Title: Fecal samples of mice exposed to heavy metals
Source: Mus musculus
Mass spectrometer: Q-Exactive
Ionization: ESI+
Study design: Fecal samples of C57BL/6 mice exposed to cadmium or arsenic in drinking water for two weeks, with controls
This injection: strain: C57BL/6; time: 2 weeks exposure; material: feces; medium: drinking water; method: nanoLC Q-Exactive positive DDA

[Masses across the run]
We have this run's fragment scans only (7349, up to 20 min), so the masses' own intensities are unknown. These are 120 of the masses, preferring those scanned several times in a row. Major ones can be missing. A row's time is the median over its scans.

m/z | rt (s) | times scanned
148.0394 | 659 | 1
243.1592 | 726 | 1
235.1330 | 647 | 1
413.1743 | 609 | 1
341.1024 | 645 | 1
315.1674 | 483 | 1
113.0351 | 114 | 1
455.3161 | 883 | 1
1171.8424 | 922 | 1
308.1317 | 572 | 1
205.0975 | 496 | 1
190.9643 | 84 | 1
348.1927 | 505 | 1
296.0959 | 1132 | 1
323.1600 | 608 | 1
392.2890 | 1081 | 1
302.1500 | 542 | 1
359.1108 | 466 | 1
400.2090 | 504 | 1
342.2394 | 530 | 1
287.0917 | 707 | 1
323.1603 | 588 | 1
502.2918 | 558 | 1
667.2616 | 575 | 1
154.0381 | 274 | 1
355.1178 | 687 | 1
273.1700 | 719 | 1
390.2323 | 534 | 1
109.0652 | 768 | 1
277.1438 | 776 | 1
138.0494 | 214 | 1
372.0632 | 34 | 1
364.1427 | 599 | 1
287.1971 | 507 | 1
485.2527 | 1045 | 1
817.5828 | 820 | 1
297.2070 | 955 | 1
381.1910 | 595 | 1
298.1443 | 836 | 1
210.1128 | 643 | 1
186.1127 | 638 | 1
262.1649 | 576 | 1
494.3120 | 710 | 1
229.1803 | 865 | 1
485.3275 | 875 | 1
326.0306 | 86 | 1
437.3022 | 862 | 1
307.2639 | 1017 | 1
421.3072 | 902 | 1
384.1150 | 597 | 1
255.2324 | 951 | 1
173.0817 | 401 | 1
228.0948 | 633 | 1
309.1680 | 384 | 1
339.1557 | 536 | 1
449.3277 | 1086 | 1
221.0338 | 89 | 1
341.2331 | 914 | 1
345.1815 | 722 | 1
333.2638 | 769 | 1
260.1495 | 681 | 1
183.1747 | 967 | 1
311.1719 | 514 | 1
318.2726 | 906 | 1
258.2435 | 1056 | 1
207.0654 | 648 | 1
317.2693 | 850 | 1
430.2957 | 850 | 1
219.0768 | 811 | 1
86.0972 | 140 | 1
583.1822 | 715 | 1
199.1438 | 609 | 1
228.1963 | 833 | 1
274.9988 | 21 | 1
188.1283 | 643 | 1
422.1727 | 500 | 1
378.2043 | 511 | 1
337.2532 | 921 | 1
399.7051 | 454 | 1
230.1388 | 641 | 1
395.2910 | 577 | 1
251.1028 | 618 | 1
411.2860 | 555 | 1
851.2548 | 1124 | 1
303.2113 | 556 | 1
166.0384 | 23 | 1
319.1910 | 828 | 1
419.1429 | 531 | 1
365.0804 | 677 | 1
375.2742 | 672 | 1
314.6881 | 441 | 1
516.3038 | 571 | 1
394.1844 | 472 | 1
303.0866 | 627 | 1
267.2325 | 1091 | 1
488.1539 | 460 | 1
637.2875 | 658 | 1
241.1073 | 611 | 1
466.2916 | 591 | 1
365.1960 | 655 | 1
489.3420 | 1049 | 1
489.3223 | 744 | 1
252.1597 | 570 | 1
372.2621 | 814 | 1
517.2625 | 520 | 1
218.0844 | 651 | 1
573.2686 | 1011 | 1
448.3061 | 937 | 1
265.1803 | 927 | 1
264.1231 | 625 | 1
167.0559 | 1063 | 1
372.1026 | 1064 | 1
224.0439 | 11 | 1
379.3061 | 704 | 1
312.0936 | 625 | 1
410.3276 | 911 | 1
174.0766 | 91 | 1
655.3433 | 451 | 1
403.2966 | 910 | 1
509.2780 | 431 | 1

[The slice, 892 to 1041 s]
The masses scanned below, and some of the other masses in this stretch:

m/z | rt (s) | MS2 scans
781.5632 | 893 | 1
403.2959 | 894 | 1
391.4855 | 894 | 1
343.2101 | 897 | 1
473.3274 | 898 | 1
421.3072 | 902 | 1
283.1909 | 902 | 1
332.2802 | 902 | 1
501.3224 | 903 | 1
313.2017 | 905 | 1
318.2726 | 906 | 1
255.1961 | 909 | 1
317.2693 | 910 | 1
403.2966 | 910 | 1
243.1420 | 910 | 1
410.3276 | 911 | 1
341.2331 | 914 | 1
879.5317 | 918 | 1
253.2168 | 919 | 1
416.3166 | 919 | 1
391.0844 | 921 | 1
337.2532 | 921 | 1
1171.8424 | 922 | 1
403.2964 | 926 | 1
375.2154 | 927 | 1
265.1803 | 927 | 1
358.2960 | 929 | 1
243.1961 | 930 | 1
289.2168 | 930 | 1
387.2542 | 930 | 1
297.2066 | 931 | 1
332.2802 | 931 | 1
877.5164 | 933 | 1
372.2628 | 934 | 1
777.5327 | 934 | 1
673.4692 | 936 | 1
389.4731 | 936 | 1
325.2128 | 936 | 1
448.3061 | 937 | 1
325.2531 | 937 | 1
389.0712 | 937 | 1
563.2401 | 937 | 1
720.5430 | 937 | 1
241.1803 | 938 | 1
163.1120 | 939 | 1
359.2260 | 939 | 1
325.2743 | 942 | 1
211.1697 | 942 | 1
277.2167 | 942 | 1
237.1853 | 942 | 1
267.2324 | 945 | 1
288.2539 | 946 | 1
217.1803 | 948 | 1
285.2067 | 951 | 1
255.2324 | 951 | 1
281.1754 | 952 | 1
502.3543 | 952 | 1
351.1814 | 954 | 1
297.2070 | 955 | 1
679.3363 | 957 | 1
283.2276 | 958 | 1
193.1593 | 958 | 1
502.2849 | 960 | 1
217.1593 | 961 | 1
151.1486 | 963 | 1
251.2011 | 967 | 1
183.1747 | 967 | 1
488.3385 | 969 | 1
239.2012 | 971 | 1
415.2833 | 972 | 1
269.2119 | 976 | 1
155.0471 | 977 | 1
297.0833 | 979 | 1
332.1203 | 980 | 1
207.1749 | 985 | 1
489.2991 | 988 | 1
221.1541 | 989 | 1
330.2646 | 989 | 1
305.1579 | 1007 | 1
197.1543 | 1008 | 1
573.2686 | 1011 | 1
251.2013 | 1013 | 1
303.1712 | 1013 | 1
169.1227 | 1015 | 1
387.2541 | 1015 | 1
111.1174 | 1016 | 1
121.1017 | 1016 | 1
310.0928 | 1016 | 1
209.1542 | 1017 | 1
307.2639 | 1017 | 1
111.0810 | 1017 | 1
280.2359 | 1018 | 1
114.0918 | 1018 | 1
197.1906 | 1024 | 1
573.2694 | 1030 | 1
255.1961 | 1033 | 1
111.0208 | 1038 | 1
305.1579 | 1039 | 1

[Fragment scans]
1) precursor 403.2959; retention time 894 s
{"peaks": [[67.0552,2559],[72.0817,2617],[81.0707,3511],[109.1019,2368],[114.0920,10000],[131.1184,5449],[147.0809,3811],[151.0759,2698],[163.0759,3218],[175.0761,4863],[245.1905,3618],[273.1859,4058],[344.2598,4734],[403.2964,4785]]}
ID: Ion formula probably C24H39N2O3+. Confidence 0.52.
Fragment ions:
- 403.2964: C24H39N2O3+ precursor
- 344.2598: C22H34NO2+ (loss of C2H5NO)
- 273.1859: C18H25O2+
- 245.1905: C17H25O+
- 175.0761: C11H11O2+
- 163.0759: C10H11O2+
- 151.0759: C9H11O2+
- 147.0809: C10H11O+
- 131.1184: C6H15N2O+
- 114.0920: C6H12NO+
- 109.1019: C8H13+
- 81.0707: C6H9+
- 72.0817: C4H10N+
- 67.0552: C5H7+

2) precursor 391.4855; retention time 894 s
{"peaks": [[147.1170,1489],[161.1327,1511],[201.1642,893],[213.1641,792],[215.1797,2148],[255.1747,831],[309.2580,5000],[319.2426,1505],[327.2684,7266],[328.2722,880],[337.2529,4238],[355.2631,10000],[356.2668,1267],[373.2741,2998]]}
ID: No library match. No formula scored well. Fragments with one fitting formula: 161.1327 C12H17+, 147.1170 C11H15+.

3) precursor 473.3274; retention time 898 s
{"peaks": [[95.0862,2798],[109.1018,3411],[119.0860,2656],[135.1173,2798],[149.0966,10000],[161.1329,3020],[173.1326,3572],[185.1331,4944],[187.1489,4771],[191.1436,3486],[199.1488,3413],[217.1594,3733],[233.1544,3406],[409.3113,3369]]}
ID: Ion C29H45O5+, likely [M+H]+ of C29H44O5; structure open. Confidence 0.91.
Fragment ions:
- 409.3113: C28H41O2+ (loss of CH2O2 + H2O)
- 233.1544: C15H21O2+
- 217.1594: C15H21O+
- 199.1488: C15H19+
- 191.1436: C13H19O+
- 187.1489: C14H19+
- 185.1331: C14H17+
- 173.1326: C13H17+
- 161.1329: C12H17+
- 149.0966: C10H13O+
- 135.1173: C10H15+
- 119.0860: C9H11+
- 109.1018: C8H13+
- 95.0862: C7H11+

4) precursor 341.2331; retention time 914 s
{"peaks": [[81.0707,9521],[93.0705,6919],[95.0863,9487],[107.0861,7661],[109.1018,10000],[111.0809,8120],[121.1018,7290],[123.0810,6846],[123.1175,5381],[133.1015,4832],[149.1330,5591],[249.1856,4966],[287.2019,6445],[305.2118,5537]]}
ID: The ion is C19H33O5+. Confidence 0.98.
Fragment ions:
- 305.2118: C19H29O3+ (loss of 2 H2O)
- 287.2019: C19H27O2+ (loss of 3 H2O)
- 249.1856: C16H25O2+ (loss of C3H8O3)
- 149.1330: C11H17+
- 133.1015: C10H13+
- 123.1175: C9H15+
- 123.0810: C8H11O+
- 121.1018: C9H13+
- 111.0809: C7H11O+
- 109.1018: C8H13+
- 107.0861: C8H11+
- 95.0863: C7H11+
- 93.0705: C7H9+
- 81.0707: C6H9+

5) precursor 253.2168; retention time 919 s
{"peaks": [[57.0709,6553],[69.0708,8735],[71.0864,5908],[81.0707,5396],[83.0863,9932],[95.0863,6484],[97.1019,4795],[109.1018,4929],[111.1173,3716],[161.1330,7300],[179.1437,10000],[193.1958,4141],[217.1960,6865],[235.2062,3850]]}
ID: Level 3: related to the [M+H-H2O]+ ion of 16-hydroxypalmitic acid, O=C(O)CCCCCCCCCCCCCCCO, with -H2 (-2.0157 Da). Ion formula C16H29O2+. Treat the relationship as a lead only.
Fragment ions:
- 235.2062: C16H27O+ (loss of H2O)
- 217.1960: C16H25+ (loss of 2 H2O)
- 193.1958: C14H25+ (loss of C2H4O2)
- 179.1437: C12H19O+ (loss of C4H10O)
- 111.1173: C8H15+
- 109.1018: C8H13+
- 97.1019: C7H13+
- 95.0863: C7H11+
- 83.0863: C6H11+
- 81.0707: C6H9+
- 71.0864: C5H11+
- 69.0708: C5H9+
- 57.0709: C4H9+

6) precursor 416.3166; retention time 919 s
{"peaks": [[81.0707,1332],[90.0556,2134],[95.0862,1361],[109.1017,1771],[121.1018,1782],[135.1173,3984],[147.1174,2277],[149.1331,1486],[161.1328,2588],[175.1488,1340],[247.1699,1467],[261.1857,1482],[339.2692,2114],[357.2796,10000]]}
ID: The ion is C26H42NO3+. Confidence 0.96. Class: Steroids and steroid derivatives.
Fragment ions:
- 357.2796: C24H37O2+ (loss of C2H5NO)
- 339.2692: C24H35O+ (loss of C2H7NO2)
- 261.1857: C17H25O2+
- 247.1699: C16H23O2+
- 175.1488: C13H19+
- 161.1328: C12H17+
- 149.1331: C11H17+
- 147.1174: C11H15+
- 135.1173: C10H15+
- 121.1018: C9H13+
- 109.1017: C8H13+
- 95.0862: C7H11+
- 90.0556: C3H8NO2+
- 81.0707: C6H9+

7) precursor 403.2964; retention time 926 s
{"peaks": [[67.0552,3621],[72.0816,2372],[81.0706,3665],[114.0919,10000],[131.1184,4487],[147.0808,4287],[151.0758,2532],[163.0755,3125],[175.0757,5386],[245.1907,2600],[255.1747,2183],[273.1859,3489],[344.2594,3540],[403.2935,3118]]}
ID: Ion formula probably C24H39N2O3+. Confidence 0.52.
Fragment ions:
- 403.2935: C24H39N2O3+ precursor
- 344.2594: C22H34NO2+ (loss of C2H5NO)
- 273.1859: C18H25O2+
- 255.1747: C18H23O+
- 245.1907: C17H25O+
- 175.0757: C11H11O2+
- 163.0755: C10H11O2+
- 151.0758: C9H11O2+
- 147.0808: C10H11O+
- 131.1184: C6H15N2O+
- 114.0919: C6H12NO+
- 81.0706: C6H9+
- 72.0816: C4H10N+
- 67.0552: C5H7+

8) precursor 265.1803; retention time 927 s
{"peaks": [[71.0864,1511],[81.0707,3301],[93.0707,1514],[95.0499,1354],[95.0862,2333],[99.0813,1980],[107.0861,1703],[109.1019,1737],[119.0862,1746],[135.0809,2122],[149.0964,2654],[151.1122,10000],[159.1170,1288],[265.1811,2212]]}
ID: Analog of FA 18:3;O; mass difference -30.0470, -C2H6. So [M+H]+ of C16H24O3. The link is tentative.
Fragment ions:
- 265.1811: C16H25O3+ precursor
- 159.1170: C12H15+
- 151.1122: C10H15O+
- 149.0964: C10H13O+
- 135.0809: C9H11O+
- 119.0862: C9H11+
- 109.1019: C8H13+
- 107.0861: C8H11+
- 99.0813: C6H11O+
- 95.0862: C7H11+
- 95.0499: C6H7O+
- 93.0707: C7H9+
- 81.0707: C6H9+
- 71.0864: C5H11+

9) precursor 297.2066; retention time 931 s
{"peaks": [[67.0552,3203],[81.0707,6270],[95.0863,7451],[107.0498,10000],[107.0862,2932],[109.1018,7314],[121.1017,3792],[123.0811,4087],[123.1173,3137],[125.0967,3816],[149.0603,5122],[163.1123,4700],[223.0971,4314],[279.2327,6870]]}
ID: Ion formula probably C17H29O4+. Confidence 0.63.
Fragment ions:
- 163.1123: C11H15O+
- 149.0603: C9H9O2+
- 125.0967: C8H13O+
- 123.1173: C9H15+
- 123.0811: C8H11O+
- 121.1017: C9H13+
- 109.1018: C8H13+
- 107.0862: C8H11+
- 107.0498: C7H7O+
- 95.0863: C7H11+
- 81.0707: C6H9+
- 67.0552: C5H7+

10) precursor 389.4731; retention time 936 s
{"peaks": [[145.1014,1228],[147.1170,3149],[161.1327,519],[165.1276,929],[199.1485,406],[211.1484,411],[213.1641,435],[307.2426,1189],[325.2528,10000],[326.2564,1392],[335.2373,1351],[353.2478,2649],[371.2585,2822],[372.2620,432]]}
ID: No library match. No formula scored well. Fragments with one fitting formula: 161.1327 C12H17+, 147.1170 C11H15+, 145.1014 C11H13+.

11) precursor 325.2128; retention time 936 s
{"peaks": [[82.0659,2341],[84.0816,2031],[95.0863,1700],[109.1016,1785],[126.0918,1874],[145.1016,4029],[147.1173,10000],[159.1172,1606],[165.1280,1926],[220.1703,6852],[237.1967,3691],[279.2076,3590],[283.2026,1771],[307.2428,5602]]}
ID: Ion formula probably C17H29N2O4+. Confidence 0.68.
Fragment ions:
- 283.2026: C15H27N2O3+ (loss of C2H2O)
- 279.2076: C16H27N2O2+ (loss of CH2O2)
- 237.1967: C14H25N2O+ (loss of C3H4O3)
- 220.1703: C14H22NO+
- 165.1280: C11H17O+
- 159.1172: C12H15+
- 147.1173: C11H15+
- 145.1016: C11H13+
- 126.0918: C7H12NO+
- 109.1016: C8H13+
- 95.0863: C7H11+
- 84.0816: C5H10N+
- 82.0659: C5H8N+

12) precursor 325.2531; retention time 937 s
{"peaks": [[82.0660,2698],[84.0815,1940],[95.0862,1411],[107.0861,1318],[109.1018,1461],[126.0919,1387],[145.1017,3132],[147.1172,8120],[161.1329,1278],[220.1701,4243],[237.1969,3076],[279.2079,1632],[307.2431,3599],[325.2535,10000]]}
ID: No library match. No formula scored well. Mass differences fit H2O to 307.2431. Fragments with one fitting formula: 161.1329 C12H17+, 147.1172 C11H15+, 145.1017 C11H13+, 109.1018 C8H13+, 107.0861 C8H11+, 95.0862 C7H11+, 84.0815 C5H10N+, 82.0660 C5H8N+. Often a marker: 84.0815 (lysine or pipecolate immonium); isomers are possible.

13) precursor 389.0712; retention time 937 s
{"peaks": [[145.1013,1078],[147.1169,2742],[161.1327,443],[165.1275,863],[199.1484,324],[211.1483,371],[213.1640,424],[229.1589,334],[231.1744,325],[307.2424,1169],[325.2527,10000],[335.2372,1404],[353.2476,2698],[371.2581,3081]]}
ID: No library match. No formula scored well. Fragments with one fitting formula: 147.1169 C11H15+, 145.1013 C11H13+.

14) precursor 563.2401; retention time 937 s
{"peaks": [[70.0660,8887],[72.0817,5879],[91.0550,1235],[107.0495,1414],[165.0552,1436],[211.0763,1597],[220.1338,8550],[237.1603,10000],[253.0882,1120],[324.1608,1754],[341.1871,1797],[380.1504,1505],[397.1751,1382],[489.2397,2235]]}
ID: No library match. Ranked ion formulas (unconfirmed): C31H35N2O8+ 0.09. Mass differences fit C2H2O3 to 489.2397. Fragments with one fitting formula: 91.0550 C7H7+, 72.0817 C4H10N+, 70.0660 C4H8N+. Often a marker: 70.0660 (proline immonium); isomers are possible.

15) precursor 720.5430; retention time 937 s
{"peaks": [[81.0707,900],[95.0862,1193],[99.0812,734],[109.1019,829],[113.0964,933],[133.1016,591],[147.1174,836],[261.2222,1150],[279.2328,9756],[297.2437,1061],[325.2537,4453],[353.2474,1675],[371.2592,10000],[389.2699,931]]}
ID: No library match. Ranked ion formulas (unconfirmed): C42H74NO8+ 0.86. The first would be C42H73NO8 as [M+H]+. If C42H74NO8+: assigned product ions: 389.2699 C24H37O4+, 371.2592 C24H35O3+, 353.2474 C24H33O2+, 325.2537 C23H33O+, 297.2437 C18H33O3+, 279.2328 C18H31O2+, 261.2222 C18H29O+, 147.1174 C11H15+, 133.1016 C10H13+, 113.0964 C7H13O+, 109.1019 C8H13+, 99.0812 C6H11O+, 95.0862 C7H11+, 81.0707 C6H9+.

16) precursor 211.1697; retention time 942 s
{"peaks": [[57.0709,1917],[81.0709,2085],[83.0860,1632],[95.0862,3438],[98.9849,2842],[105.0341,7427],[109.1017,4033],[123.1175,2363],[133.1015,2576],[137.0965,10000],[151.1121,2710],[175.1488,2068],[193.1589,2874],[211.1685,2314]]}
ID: Ion C13H23O2+, likely [M+H]+ of C13H22O2; structure open. Confidence 0.84.
Fragment ions:
- 211.1685: C13H23O2+ precursor
- 193.1589: C13H21O+ (loss of H2O)
- 175.1488: C13H19+ (loss of 2 H2O)
- 151.1121: C10H15O+ (loss of C3H8O)
- 137.0965: C9H13O+ (loss of C4H10O)
- 133.1015: C10H13+
- 123.1175: C9H15+ (loss of C4H8O2)
- 109.1017: C8H13+
- 95.0862: C7H11+
- 83.0860: C6H11+
- 81.0709: C6H9+
- 57.0709: C4H9+

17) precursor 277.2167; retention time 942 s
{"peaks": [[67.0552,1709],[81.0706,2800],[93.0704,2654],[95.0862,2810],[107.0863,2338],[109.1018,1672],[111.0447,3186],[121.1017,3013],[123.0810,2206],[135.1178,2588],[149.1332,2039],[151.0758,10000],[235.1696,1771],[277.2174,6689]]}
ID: Precursor ion composition C18H29O2+; no structure assigned.
Fragment ions:
- 277.2174: C18H29O2+ precursor
- 235.1696: C15H23O2+ (loss of C3H6)
- 151.0758: C9H11O2+
- 149.1332: C11H17+
- 135.1178: C10H15+
- 123.0810: C8H11O+
- 121.1017: C9H13+
- 111.0447: C6H7O2+
- 109.1018: C8H13+
- 107.0863: C8H11+
- 95.0862: C7H11+
- 93.0704: C7H9+
- 81.0706: C6H9+
- 67.0552: C5H7+

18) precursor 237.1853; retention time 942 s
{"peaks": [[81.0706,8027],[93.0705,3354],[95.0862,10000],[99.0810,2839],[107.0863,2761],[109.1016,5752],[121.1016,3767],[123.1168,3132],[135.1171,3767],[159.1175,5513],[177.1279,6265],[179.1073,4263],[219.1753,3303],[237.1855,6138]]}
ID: The ion is C15H25O2+. Confidence 1.00.
Fragment ions:
- 237.1855: C15H25O2+ precursor
- 219.1753: C15H23O+ (loss of H2O)
- 179.1073: C11H15O2+ (loss of C4H10)
- 177.1279: C12H17O+ (loss of C3H8O)
- 159.1175: C12H15+
- 135.1171: C10H15+
- 123.1168: C9H15+
- 121.1016: C9H13+
- 109.1016: C8H13+
- 107.0863: C8H11+
- 99.0810: C6H11O+
- 95.0862: C7H11+
- 93.0705: C7H9+
- 81.0706: C6H9+

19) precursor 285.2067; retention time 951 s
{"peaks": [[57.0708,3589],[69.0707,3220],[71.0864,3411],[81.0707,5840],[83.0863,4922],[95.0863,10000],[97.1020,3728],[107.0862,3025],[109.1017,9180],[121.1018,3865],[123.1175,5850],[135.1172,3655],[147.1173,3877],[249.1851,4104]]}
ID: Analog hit: FA 14:1 | [M+H]+ | delta +58.0055 | +C2H2O2. Likely C16H28O4, observed as [M+H]+. The formula is firmer than the structure.
Fragment ions:
- 249.1851: C16H25O2+ (loss of 2 H2O)
- 135.1172: C10H15+
- 123.1175: C9H15+
- 121.1018: C9H13+
- 109.1017: C8H13+
- 107.0862: C8H11+
- 97.1020: C7H13+
- 95.0863: C7H11+
- 83.0863: C6H11+
- 81.0707: C6H9+
- 71.0864: C5H11+
- 69.0707: C5H9+
- 57.0708: C4H9+

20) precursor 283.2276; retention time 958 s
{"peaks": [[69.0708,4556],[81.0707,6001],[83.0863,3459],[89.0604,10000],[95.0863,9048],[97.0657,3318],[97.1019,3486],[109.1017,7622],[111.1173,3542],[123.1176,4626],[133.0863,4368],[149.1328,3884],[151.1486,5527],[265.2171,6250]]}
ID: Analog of FA 16:1; mass difference +27.9949, +CO. Likely C17H30O3, observed as [M+H]+. The scaffold is a hypothesis.
Fragment ions:
- 265.2171: C17H29O2+ (loss of H2O)
- 151.1486: C11H19+
- 149.1328: C11H17+
- 123.1176: C9H15+
- 111.1173: C8H15+
- 109.1017: C8H13+
- 97.1019: C7H13+
- 97.0657: C6H9O+
- 95.0863: C7H11+
- 83.0863: C6H11+
- 81.0707: C6H9+
- 69.0708: C5H9+

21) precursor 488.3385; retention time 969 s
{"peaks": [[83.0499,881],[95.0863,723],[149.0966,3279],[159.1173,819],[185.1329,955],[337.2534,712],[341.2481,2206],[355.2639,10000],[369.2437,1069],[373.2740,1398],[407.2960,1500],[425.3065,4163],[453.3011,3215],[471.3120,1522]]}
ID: The ion is C29H46NO5+. Confidence 0.98.
Fragment ions:
- 471.3120: C29H43O5+ (loss of NH3)
- 453.3011: C29H41O4+ (loss of H2O + NH3)
- 425.3065: C28H41O3+ (loss of CH5NO2)
- 407.2960: C28H39O2+
- 373.2740: C24H37O3+
- 369.2437: C24H33O3+
- 355.2639: C24H35O2+
- 341.2481: C23H33O2+
- 337.2534: C24H33O+
- 185.1329: C14H17+
- 159.1173: C12H15+
- 149.0966: C10H13O+
- 95.0863: C7H11+
- 83.0499: C5H7O+

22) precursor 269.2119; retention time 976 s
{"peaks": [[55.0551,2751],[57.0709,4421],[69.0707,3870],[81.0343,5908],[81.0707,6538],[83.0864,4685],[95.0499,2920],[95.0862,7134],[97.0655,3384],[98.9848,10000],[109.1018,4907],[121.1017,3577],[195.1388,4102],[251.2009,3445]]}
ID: The ion is C16H29O3+. Confidence 0.98.
Fragment ions:
- 251.2009: C16H27O2+ (loss of H2O)
- 195.1388: C12H19O2+ (loss of C4H10O)
- 121.1017: C9H13+
- 109.1018: C8H13+
- 97.0655: C6H9O+
- 95.0862: C7H11+
- 95.0499: C6H7O+
- 83.0864: C6H11+
- 81.0707: C6H9+
- 81.0343: C5H5O+
- 69.0707: C5H9+
- 57.0709: C4H9+
- 55.0551: C4H7+

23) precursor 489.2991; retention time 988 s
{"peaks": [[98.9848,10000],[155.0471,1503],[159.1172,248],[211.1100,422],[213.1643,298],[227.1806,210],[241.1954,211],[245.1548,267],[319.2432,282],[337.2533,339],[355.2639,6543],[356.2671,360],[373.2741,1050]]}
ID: Ion formula probably C25H46O7P+. Confidence 0.51.
Fragment ions:
- 373.2741: C24H37O3+
- 211.1100: C8H20O4P+
- 155.0471: C4H12O4P+
- 98.9848: H4O4P+

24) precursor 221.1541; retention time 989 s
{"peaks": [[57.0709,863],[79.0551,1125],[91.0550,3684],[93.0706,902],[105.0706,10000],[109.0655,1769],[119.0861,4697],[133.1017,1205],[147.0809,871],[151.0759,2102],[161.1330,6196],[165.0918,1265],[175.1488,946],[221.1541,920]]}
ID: Level 3: related to the [M+H-H2O]+ ion of Dihydrojasmonic Acid, CCCCCC1C(=O)CCC1CC(=O)O, with +C2H2 (+26.0157 Da). Ion formula C14H21O2+. Reads as C2H2 more (two carbons and a double bond). The scaffold is a hypothesis.
Fragment ions:
- 221.1541: C14H21O2+ precursor
- 175.1488: C13H19+ (loss of CH2O2)
- 165.0918: C10H13O2+ (loss of C4H8)
- 161.1330: C12H17+ (loss of C2H4O2)
- 151.0759: C9H11O2+ (loss of C5H10)
- 147.0809: C10H11O+ (loss of C4H10O)
- 133.1017: C10H13+ (loss of C4H8O2)
- 119.0861: C9H11+
- 109.0655: C7H9O+
- 105.0706: C8H9+
- 93.0706: C7H9+
- 91.0550: C7H7+
- 79.0551: C6H7+
- 57.0709: C4H9+

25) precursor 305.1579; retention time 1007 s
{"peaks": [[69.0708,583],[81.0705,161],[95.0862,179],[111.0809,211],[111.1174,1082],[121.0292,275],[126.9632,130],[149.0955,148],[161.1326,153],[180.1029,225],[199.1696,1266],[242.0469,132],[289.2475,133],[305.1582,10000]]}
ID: The ion is C12H26NaO7+. Confidence 0.98. Class: Organooxygen compounds. This ion alone may not settle the call.
Fragment ions:
- 305.1582: C12H26NaO7+ precursor
- 161.1326: C12H17+
- 121.0292: C7H5O2+
- 111.1174: C8H15+
- 111.0809: C7H11O+
- 95.0862: C7H11+
- 81.0705: C6H9+
- 69.0708: C5H9+

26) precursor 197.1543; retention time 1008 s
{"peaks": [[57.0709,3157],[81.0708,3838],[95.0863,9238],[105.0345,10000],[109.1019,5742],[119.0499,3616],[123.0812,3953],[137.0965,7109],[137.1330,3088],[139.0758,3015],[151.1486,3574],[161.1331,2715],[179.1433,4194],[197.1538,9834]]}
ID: The ion is C12H21O2+. Confidence 1.00.
Fragment ions:
- 197.1538: C12H21O2+ precursor
- 179.1433: C12H19O+ (loss of H2O)
- 161.1331: C12H17+ (loss of 2 H2O)
- 151.1486: C11H19+ (loss of CH2O2)
- 139.0758: C8H11O2+ (loss of C4H10)
- 137.1330: C10H17+ (loss of C2H4O2)
- 137.0965: C9H13O+ (loss of C3H8O)
- 123.0812: C8H11O+ (loss of C4H10O)
- 109.1019: C8H13+ (loss of C4H8O2)
- 95.0863: C7H11+
- 81.0708: C6H9+
- 57.0709: C4H9+

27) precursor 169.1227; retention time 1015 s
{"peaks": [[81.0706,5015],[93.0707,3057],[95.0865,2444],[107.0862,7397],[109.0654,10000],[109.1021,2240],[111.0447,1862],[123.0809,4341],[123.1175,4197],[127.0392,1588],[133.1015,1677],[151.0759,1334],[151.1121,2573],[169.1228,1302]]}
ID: Ion C10H17O2+, likely [M+H]+ of C10H16O2; structure open. Confidence 0.94.
Possible structures for C10H16O2 [M+H]+ (probability):
- diosphenol, CC1=C(O)C(=O)C(C(C)C)CC1, p=11%
- Geranic acid, CC(C)=CCCC(C)=CC(=O)O, p=5%
- Massoia lactone, CCCCCC1CC=CC(=O)O1, p=4%
- none of these, p=80%
Fragment ions:
- 169.1228: C10H17O2+ precursor
- 151.1121: C10H15O+ (loss of H2O)
- 133.1015: C10H13+ (loss of 2 H2O)
- 123.1175: C9H15+ (loss of CH2O2)
- 123.0809: C8H11O+ (loss of C2H6O)
- 111.0447: C6H7O2+ (loss of C4H10)
- 109.1021: C8H13+ (loss of C2H4O2)
- 109.0654: C7H9O+ (loss of C3H8O)
- 107.0862: C8H11+ (loss of C2H6O2)
- 95.0865: C7H11+ (loss of C3H6O2)
- 93.0707: C7H9+ (loss of C3H8O2)
- 81.0706: C6H9+ (loss of C4H8O2)

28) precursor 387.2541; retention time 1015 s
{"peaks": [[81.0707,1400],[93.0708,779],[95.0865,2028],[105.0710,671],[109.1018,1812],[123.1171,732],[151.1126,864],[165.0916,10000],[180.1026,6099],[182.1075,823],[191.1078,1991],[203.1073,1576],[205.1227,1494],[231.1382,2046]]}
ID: Ion C24H35O4+, likely [M+H]+ of C24H34O4; structure open. Confidence 0.92.
Possible structures for C24H34O4 [M+H]+ (probability):
- 9'-Carboxy-alpha-tocotrienol, CC(=CCCC1(C)CCc2c(C)c(O)c(C)c(C)c2O1)CCC=C(C)C(=O)O, p=17%
- CC(=CCCC1(C)CCc2cc(O)cc(C)c2O1)CCC=C(C)CCC(=O)O, p=4%
- none of these, p=79%
Fragment ions:
- 231.1382: C15H19O2+
- 205.1227: C13H17O2+
- 203.1073: C13H15O2+
- 191.1078: C12H15O2+
- 165.0916: C10H13O2+
- 151.1126: C10H15O+
- 123.1171: C9H15+
- 109.1018: C8H13+
- 105.0710: C8H9+
- 95.0865: C7H11+
- 93.0708: C7H9+
- 81.0707: C6H9+

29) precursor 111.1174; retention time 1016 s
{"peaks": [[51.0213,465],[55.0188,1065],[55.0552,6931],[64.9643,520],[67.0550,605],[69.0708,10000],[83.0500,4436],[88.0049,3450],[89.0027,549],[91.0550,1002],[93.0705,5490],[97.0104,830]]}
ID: The ion is C8H15+. Confidence 1.00.
Fragment ions:
- 69.0708: C5H9+ (loss of C3H6)
- 67.0550: C5H7+ (loss of C3H8)
- 55.0552: C4H7+ (loss of C4H8)

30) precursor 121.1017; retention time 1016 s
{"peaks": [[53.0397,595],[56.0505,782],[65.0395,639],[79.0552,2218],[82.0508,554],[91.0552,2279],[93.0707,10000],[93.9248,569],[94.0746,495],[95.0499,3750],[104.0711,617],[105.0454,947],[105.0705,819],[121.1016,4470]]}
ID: The ion is C9H13+. Possibly formed in the source. Confidence 1.00.
Fragment ions:
- 121.1016: C9H13+ precursor
- 105.0705: C8H9+ (loss of CH4)
- 93.0707: C7H9+ (loss of C2H4)
- 91.0552: C7H7+ (loss of C2H6)
- 79.0552: C6H7+ (loss of C3H6)
- 65.0395: C5H5+ (loss of C4H8)
- 53.0397: C4H5+ (loss of C5H8)

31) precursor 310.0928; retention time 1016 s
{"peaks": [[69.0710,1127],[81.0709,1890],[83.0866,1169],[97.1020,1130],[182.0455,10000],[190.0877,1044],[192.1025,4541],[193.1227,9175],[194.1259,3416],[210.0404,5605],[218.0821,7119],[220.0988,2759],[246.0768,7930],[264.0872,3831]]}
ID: Ion C14H16NO7+, likely [M+H]+ of C14H15NO7; structure open. Confidence 0.92.
Fragment ions:
- 264.0872: C13H14NO5+ (loss of CH2O2)
- 246.0768: C13H12NO4+ (loss of CH2O2 + H2O)
- 220.0988: C12H14NO3+ (loss of C2H2O4)
- 218.0821: C12H12NO3+ (loss of C2H4O4)
- 210.0404: C9H8NO5+
- 192.1025: C11H14NO2+
- 190.0877: C11H12NO2+
- 182.0455: C8H8NO4+
- 83.0866: C6H11+
- 81.0709: C6H9+
- 69.0710: C5H9+

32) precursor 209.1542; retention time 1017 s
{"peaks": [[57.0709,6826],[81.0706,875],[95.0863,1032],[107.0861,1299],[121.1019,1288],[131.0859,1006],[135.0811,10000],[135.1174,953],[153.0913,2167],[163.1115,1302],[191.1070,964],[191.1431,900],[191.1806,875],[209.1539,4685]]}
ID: The ion is C13H21O2+. Confidence 1.00.
Fragment ions:
- 209.1539: C13H21O2+ precursor
- 191.1431: C13H19O+ (loss of H2O)
- 153.0913: C9H13O2+ (loss of C4H8)
- 135.1174: C10H15+ (loss of C3H6O2)
- 135.0811: C9H11O+ (loss of C4H10O)
- 131.0859: C10H11+
- 121.1019: C9H13+ (loss of C4H8O2)
- 107.0861: C8H11+
- 95.0863: C7H11+
- 81.0706: C6H9+
- 57.0709: C4H9+

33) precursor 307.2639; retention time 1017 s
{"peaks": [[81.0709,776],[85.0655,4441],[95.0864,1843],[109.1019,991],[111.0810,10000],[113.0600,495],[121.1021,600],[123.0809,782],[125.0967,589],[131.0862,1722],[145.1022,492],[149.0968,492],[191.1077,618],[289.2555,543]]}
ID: The ion is C20H35O2+. Confidence 1.00.
Fragment ions:
- 289.2555: C20H33O+ (loss of H2O)
- 149.0968: C10H13O+
- 145.1022: C11H13+
- 131.0862: C10H11+
- 125.0967: C8H13O+
- 123.0809: C8H11O+
- 121.1021: C9H13+
- 113.0600: C6H9O2+
- 111.0810: C7H11O+
- 109.1019: C8H13+
- 95.0864: C7H11+
- 85.0655: C5H9O+
- 81.0709: C6H9+

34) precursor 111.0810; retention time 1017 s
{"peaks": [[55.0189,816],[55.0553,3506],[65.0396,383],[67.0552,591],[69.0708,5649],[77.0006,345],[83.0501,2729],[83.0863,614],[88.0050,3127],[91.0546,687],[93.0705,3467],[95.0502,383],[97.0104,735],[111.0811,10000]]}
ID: The ion is C7H11O+. Confidence 0.97.
Fragment ions:
- 111.0811: C7H11O+ precursor
- 95.0502: C6H7O+ (loss of CH4)
- 93.0705: C7H9+ (loss of H2O)
- 83.0863: C6H11+ (loss of CO)
- 83.0501: C5H7O+ (loss of C2H4)
- 69.0708: C5H9+ (loss of C2H2O)
- 67.0552: C5H7+ (loss of C2H4O)
- 65.0396: C5H5+ (loss of C2H6O)
- 55.0553: C4H7+ (loss of C3H4O)
- 55.0189: C3H3O+ (loss of C4H8)

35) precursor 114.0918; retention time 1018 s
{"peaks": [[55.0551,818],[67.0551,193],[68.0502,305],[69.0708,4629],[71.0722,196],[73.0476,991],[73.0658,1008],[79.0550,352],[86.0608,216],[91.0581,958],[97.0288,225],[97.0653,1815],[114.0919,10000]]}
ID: The ion is C6H12NO+. Confidence 1.00.
Fragment ions:
- 114.0919: C6H12NO+ precursor
- 97.0653: C6H9O+ (loss of NH3)
- 86.0608: C4H8NO+ (loss of C2H4)
- 79.0550: C6H7+ (loss of H2O + NH3)
- 73.0658: C4H9O+ (loss of C2H3N)
- 69.0708: C5H9+ (loss of CH3NO)
- 68.0502: C4H6N+ (loss of C2H6O)
- 67.0551: C5H7+ (loss of CH5NO)
- 55.0551: C4H7+ (loss of C2H5NO)

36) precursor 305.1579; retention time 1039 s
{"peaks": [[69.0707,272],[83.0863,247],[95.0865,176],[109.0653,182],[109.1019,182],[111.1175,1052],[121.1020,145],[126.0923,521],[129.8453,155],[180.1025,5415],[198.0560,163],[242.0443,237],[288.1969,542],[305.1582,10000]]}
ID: The ion is C12H26NaO7+. This ion alone may not settle the call.

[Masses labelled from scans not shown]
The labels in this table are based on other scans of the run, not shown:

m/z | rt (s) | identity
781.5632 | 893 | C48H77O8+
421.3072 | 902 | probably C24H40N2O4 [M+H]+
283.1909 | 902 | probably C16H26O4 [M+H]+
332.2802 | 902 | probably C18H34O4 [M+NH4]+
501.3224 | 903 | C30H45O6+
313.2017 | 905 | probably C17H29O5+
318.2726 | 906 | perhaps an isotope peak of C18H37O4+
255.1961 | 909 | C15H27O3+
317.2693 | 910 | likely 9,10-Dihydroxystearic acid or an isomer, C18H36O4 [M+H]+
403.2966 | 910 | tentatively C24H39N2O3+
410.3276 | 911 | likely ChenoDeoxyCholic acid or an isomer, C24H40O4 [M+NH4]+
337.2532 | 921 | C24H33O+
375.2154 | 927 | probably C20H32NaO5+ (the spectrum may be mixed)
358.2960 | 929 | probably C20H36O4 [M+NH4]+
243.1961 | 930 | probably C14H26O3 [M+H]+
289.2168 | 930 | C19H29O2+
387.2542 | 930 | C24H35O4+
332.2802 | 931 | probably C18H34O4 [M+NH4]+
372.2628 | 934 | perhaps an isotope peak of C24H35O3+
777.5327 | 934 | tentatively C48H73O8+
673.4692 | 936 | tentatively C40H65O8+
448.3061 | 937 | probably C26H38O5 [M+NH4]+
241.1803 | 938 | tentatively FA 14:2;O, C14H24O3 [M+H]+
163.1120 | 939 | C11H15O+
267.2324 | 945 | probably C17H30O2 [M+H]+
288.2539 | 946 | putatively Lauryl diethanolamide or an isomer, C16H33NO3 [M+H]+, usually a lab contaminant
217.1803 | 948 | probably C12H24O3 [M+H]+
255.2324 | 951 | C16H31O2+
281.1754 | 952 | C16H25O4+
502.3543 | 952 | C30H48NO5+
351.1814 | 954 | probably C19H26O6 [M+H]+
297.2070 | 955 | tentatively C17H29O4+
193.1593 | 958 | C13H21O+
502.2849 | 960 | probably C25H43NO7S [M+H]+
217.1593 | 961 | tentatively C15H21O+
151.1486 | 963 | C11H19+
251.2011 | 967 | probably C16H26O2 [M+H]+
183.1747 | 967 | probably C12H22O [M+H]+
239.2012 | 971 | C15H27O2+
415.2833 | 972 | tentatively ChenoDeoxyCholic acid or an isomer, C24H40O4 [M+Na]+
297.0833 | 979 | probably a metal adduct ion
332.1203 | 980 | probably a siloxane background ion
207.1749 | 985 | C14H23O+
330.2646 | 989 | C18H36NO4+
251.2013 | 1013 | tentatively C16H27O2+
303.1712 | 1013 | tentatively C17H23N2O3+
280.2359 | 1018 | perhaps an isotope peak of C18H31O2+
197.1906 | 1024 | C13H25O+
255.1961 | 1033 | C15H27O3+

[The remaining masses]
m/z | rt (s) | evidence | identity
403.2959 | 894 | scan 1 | tentatively C24H39N2O3+
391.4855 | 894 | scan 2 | not assigned
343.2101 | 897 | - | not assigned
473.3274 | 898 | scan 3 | probably C29H44O5 [M+H]+
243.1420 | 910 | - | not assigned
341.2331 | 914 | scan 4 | C19H33O5+
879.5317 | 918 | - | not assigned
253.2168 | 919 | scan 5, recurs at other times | C16H29O2+ (perhaps background, or a peak's tail)
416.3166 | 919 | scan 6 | C26H42NO3+
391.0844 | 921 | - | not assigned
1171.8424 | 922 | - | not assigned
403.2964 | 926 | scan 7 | tentatively C24H39N2O3+
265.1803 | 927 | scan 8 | probably C16H24O3 [M+H]+
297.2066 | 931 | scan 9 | tentatively C17H29O4+
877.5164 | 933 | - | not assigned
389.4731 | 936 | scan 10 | not assigned
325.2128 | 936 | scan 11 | tentatively C17H29N2O4+
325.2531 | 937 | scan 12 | not assigned
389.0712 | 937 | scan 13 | not assigned
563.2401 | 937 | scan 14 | not assigned
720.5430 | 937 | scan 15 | not assigned
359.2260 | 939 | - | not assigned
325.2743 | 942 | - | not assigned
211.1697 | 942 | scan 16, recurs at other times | probably C13H22O2 [M+H]+ (perhaps background, or a peak's tail)
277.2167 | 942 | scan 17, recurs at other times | C18H29O2+ (perhaps background, or a peak's tail)
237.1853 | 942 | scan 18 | C15H25O2+
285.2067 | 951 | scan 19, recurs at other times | probably C16H28O4 [M+H]+ (perhaps background, or a peak's tail)
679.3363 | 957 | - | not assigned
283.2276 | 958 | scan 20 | probably C17H30O3 [M+H]+
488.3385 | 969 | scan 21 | C29H46NO5+
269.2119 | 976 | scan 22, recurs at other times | C16H29O3+ (perhaps background, or a peak's tail)
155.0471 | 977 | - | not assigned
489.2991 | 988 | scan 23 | tentatively C25H46O7P+
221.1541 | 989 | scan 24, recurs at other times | C14H21O2+ (perhaps background, or a peak's tail)
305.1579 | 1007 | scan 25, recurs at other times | probably C12H26NaO7+ (perhaps background, or a peak's tail)
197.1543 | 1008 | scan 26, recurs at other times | C12H21O2+ (perhaps background, or a peak's tail)
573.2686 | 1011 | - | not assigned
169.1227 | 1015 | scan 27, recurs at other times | probably C10H16O2 [M+H]+ (perhaps background, or a peak's tail)
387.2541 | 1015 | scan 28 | probably C24H34O4 [M+H]+
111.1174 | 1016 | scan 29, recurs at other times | C8H15+ (perhaps background, or a peak's tail)
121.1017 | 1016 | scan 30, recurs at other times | C9H13+ (perhaps background, or a peak's tail)
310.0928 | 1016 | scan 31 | probably C14H15NO7 [M+H]+
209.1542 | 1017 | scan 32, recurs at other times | C13H21O2+ (perhaps background, or a peak's tail)
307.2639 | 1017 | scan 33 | C20H35O2+
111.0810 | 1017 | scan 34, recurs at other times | C7H11O+ (perhaps background, or a peak's tail)
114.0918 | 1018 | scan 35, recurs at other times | C6H12NO+ (perhaps background, or a peak's tail)
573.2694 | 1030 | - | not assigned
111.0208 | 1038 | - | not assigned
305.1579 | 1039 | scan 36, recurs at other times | probably C12H26NaO7+ (perhaps background, or a peak's tail)